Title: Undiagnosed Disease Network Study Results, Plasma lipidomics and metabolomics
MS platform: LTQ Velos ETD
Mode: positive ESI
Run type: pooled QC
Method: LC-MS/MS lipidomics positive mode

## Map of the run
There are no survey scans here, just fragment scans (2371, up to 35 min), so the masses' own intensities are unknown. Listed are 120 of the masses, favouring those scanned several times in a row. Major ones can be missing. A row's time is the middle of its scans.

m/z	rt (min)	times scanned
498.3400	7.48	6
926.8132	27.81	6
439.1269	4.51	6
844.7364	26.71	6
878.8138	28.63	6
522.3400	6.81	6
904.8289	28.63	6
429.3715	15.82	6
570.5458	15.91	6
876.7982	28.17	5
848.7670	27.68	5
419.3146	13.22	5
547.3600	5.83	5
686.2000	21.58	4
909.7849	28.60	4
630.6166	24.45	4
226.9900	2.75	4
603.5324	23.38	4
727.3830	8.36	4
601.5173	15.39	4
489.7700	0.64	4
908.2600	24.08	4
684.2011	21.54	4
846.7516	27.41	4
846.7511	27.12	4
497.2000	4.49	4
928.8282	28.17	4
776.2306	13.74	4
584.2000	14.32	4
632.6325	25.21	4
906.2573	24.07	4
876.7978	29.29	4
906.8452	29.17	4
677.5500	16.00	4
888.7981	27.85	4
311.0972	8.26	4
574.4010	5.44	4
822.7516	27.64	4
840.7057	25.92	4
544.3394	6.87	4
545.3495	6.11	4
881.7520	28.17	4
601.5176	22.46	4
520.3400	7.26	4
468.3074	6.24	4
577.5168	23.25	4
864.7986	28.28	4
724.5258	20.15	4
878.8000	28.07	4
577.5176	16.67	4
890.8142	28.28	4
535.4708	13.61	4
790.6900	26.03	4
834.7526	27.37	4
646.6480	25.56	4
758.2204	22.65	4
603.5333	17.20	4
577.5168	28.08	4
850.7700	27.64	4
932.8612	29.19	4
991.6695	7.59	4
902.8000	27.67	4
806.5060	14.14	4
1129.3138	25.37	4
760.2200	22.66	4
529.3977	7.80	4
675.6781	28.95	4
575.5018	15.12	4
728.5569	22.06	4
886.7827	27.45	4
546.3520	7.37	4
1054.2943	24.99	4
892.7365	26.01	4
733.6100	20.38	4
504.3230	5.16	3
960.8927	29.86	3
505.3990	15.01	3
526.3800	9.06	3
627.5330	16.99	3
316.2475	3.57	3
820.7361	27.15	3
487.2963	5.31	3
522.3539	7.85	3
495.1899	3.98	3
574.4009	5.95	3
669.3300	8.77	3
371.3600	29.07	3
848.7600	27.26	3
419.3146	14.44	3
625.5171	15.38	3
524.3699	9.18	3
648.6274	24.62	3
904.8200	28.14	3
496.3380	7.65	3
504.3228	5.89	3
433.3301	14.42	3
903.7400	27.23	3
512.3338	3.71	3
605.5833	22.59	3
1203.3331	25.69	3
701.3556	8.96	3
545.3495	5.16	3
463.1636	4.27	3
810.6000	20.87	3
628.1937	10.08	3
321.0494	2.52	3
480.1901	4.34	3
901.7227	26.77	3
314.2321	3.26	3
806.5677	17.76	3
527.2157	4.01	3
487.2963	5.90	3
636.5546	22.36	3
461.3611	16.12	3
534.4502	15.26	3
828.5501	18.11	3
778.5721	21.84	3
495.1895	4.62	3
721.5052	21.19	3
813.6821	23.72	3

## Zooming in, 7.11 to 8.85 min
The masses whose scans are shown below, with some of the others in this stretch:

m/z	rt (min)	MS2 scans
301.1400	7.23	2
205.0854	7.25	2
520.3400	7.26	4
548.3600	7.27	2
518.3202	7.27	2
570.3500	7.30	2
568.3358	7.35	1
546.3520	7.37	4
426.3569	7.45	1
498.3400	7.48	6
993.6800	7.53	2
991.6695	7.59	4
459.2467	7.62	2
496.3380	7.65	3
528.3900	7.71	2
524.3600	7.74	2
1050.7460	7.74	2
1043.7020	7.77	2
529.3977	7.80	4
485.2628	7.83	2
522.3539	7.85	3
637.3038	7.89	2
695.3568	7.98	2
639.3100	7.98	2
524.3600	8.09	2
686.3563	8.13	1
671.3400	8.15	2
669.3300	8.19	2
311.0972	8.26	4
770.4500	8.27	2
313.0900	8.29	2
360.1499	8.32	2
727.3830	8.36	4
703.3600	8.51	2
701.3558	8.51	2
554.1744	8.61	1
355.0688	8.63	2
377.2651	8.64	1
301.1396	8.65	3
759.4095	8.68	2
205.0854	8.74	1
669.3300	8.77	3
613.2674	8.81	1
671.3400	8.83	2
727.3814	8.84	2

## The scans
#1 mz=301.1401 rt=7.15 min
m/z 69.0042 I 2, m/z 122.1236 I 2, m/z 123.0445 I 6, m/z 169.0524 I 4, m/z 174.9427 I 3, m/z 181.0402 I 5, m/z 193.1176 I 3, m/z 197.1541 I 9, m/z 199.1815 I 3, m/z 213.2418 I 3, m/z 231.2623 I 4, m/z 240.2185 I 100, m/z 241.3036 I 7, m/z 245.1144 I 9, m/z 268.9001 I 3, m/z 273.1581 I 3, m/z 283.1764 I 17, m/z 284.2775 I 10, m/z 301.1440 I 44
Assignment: The ion is C16H22NaO4+. This ion alone may not settle the call.

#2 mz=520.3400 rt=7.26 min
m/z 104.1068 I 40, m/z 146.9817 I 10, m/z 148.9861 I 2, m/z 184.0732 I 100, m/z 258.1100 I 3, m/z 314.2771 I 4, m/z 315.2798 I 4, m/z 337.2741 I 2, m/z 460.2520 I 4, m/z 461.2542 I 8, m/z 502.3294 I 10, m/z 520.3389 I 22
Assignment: Tentatively the lipid LPC 18:2 (C26H50NO7P, [M+H]+).
Peak formulas, by exact mass: m/z 520.3389 C26H51NO7P+ precursor; m/z 502.3294 C26H49NO6P+ loss of H2O; m/z 184.0732 C5H15NO4P+; m/z 104.1068 C5H14NO+

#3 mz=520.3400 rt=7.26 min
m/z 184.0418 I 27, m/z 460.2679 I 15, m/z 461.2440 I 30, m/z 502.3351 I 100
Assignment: Tentative composition C26H51NO7P+. A better scan would help confirm this.

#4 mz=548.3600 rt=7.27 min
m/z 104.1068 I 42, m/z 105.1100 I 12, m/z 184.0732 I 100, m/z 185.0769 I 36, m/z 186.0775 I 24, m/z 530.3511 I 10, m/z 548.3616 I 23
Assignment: Tentatively the lipid LPC 20:3 (C28H52NO7P, [M+H]+). The selected precursor is its M+2 isotope peak.

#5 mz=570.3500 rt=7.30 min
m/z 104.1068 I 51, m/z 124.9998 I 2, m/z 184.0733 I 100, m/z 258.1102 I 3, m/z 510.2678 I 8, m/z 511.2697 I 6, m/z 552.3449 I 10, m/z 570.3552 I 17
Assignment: By mass alone: 104.1068 C5H14NO+. Commonly read as 104.1068 (choline), though other structures fit. Tentative formulas, best first: C30H49N3NaO6+, score 0.21. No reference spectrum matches.

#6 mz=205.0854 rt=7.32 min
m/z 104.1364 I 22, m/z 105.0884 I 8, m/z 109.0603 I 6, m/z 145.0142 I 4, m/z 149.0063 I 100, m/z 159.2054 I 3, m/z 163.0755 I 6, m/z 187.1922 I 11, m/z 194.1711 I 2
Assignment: The ion is C12H13O3+. A better scan would help confirm this. Much of the strong signal is not assigned to this ion.

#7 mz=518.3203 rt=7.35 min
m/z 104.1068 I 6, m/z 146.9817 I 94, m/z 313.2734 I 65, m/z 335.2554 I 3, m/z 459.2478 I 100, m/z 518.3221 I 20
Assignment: Tentatively the lipid LPC 16:0 (C24H50NO7P, [M+Na]+).
Peak formulas, by exact mass: m/z 518.3221 C24H50NNaO7P+ precursor; m/z 459.2478 C21H41NaO7P+ loss of C3H9N; m/z 313.2734 C19H37O3+; m/z 146.9817 C2H5NaO4P+; m/z 104.1068 C5H14NO+

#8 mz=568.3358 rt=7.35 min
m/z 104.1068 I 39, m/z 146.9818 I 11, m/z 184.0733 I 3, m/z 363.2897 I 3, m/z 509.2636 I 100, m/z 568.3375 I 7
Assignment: Ion C28H52NNaO7P+, likely [M+Na]+ of C28H52NO7P; structure open. Class: Glycerophospholipids.
Peak formulas, by exact mass: m/z 568.3375 C28H52NNaO7P+ precursor; m/z 509.2636 C25H43NaO7P+ loss of C3H9N; m/z 146.9818 C2H5NaO4P+; m/z 104.1068 C5H14NO+

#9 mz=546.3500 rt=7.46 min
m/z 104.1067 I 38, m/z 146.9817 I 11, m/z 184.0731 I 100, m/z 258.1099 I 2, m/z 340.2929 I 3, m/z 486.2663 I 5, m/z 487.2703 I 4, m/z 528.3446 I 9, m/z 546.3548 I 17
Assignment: Elutes with scan 8, and together they fit one molecule, C28H52NO7P, as [M+Na]+ there and [M+H]+ here. Going by this scan only: By mass alone: 104.1067 C5H14NO+. Commonly read as 104.1067 (choline), though other structures fit. Tentative formulas, best first: C26H54NNaO7P+, score 0.39. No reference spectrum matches.

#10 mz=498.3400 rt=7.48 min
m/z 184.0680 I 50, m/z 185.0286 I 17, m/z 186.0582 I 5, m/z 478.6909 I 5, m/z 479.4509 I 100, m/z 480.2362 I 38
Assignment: Tentative composition C27H48NO7+. A better scan would help confirm this. Much of the strong signal is not assigned to this ion.

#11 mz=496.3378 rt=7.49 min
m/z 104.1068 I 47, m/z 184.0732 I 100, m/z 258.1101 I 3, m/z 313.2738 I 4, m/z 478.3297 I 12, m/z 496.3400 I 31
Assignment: Lipid: LPC 16:0 (C24H50NO7P, [M+H]+).
Peak formulas, by exact mass: m/z 496.3400 C24H51NO7P+ precursor; m/z 478.3297 C24H49NO6P+ loss of H2O; m/z 184.0732 C5H15NO4P+; m/z 104.1068 C5H14NO+

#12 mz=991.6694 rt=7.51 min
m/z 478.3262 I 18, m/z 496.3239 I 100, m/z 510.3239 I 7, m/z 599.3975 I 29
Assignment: Comes out with scan 11, and the two masses fit one molecule, C24H50NO7P, as [M+H]+ there and [2M+H]+ here. That would make the ion C48H101N2O14P2+.

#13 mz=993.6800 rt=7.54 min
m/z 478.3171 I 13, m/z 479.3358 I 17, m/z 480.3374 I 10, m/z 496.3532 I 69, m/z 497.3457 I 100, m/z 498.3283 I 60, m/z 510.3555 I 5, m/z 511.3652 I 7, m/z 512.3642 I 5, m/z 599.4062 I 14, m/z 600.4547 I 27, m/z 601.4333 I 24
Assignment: Tentative composition C48H101N2O14P2+. The selected precursor is its M+2 isotope peak.

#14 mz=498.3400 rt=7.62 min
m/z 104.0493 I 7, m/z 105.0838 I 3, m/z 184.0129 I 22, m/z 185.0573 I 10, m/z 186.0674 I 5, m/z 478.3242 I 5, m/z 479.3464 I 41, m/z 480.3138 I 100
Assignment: Tentative composition C27H48NO7+. A better scan would help confirm this. Much of the strong signal is not assigned to this ion.

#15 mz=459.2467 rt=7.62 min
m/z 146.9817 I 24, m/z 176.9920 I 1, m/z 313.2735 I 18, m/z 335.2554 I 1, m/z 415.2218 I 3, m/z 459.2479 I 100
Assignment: Tentatively C=COP(=O)(O)OCC(O)COC(=O)CCCCCCCCCCCCCCC or a related isomer (C21H41O7P, [M+Na]+). Class: Glycerophospholipids.
Peak formulas, by exact mass: m/z 459.2479 C21H41NaO7P+ precursor; m/z 415.2218 C19H37NaO6P+ loss of C2H4O; m/z 313.2735 C19H37O3+; m/z 146.9817 C2H5NaO4P+
Structure candidates for C21H41O7P [M+Na]+, most likely first: C=COP(=O)(O)OCC(O)COC(=O)CCCCCCCCCCCCCCC: 25%; CCCCCCCCCCCCCCCC(=O)OCC(O)COP1(=O)OCCO1 (in silico): 10%; not listed: 65%

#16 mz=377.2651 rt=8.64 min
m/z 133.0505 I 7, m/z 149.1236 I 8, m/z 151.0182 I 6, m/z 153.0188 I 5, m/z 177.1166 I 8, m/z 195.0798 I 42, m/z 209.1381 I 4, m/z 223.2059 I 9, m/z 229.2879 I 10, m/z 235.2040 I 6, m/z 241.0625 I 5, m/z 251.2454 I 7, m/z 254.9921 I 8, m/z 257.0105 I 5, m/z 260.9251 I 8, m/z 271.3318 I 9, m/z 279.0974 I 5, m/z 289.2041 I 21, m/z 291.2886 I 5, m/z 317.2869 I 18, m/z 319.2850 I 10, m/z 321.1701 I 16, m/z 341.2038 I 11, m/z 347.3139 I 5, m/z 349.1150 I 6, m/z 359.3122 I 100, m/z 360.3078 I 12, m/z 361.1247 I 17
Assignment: Tentative composition C21H38NaO4+. This ion alone may not settle the call.

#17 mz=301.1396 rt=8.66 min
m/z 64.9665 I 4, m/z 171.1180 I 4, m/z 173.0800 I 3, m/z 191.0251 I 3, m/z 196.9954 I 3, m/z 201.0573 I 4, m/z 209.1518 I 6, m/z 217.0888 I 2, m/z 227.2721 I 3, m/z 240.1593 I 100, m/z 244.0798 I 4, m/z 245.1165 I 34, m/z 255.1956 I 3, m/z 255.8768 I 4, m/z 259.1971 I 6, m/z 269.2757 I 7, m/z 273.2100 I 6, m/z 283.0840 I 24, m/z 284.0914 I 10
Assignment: Tentative composition C16H22NaO4+. A better scan would help confirm this.

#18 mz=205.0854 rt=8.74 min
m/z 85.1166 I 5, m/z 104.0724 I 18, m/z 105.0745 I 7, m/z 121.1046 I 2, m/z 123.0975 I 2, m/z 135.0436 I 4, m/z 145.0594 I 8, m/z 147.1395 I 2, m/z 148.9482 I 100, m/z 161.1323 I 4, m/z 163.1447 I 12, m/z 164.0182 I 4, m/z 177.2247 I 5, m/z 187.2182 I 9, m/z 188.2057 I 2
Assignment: The ion is C12H13O3+. May be an in-source fragment. Much of the strong signal is not assigned to this ion.

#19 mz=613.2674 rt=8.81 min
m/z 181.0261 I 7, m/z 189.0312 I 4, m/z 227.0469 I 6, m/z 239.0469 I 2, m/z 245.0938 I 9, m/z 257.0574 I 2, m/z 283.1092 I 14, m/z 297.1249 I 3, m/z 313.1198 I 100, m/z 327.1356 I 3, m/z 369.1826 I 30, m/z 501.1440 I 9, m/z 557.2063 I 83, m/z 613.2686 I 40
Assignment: Precursor loses C4H8 to 557.2063. Tentative formulas, best first: C30H47O9P2+, score 0.25. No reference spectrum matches.

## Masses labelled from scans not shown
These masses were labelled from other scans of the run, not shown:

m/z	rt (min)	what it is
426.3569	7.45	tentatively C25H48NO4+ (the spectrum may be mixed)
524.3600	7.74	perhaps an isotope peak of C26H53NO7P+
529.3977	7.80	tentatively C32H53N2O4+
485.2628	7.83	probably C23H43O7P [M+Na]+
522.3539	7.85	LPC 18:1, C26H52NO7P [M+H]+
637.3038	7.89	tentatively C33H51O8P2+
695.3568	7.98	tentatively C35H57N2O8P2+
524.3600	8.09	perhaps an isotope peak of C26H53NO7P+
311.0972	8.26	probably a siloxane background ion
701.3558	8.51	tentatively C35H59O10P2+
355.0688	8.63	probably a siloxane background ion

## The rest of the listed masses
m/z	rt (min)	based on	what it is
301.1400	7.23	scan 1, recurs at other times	probably C16H22NaO4+ (perhaps background, or a peak's tail)
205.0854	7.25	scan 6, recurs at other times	probably C12H13O3+ (the spectrum may be mixed) (perhaps background, or a peak's tail)
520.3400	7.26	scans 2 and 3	tentatively LPC 18:2, C26H50NO7P [M+H]+
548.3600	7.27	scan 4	perhaps an isotope peak of C28H53NO7P+
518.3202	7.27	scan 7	tentatively LPC 16:0, C24H50NO7P [M+Na]+
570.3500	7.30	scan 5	unknown
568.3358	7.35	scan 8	probably C28H52NO7P [M+Na]+
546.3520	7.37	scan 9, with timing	probably [M+H]+ of the molecule that gives 568.3358 (C28H52NO7P)
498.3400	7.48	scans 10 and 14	tentatively C27H48NO7+ (the spectrum may be mixed)
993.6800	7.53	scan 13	perhaps an isotope peak of C48H101N2O14P2+
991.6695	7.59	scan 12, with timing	probably [2M+H]+ of the molecule that gives 496.3380 (LPC 16:0)
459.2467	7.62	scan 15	tentatively C=COP(=O)(O)OCC(O)COC(=O)CCCCCCCCCCCCCCC or an isomer, C21H41O7P [M+Na]+
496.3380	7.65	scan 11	LPC 16:0, C24H50NO7P [M+H]+
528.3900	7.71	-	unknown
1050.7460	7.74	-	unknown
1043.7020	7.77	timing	probably [2M+H]+ of the molecule that gives 522.3539 (LPC 18:1)
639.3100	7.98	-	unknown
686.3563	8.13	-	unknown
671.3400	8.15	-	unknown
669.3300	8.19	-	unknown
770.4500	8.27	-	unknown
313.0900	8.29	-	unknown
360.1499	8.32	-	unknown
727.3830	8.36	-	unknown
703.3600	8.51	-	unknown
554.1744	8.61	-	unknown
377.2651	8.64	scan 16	tentatively C21H38NaO4+
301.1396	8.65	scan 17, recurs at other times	tentatively C16H22NaO4+ (perhaps background, or a peak's tail)
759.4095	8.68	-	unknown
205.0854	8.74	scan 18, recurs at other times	probably C12H13O3+ (the spectrum may be mixed) (perhaps background, or a peak's tail)
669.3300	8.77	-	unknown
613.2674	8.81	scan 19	unknown
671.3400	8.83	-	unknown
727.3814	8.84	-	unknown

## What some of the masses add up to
- At 7.35 min, 2 masses probably come from one molecule, C28H52NO7P: 568.3358 [M+Na]+ and 546.3520 [M+H]+.
- At 7.65 min, 2 masses probably come from one molecule, LPC 16:0 (C24H50NO7P): 496.3380 [M+H]+ and 991.6695 [2M+H]+.
- At 7.85 min, 2 masses probably come from one molecule, LPC 18:1 (C26H52NO7P): 522.3539 [M+H]+ and 1043.7020 [2M+H]+.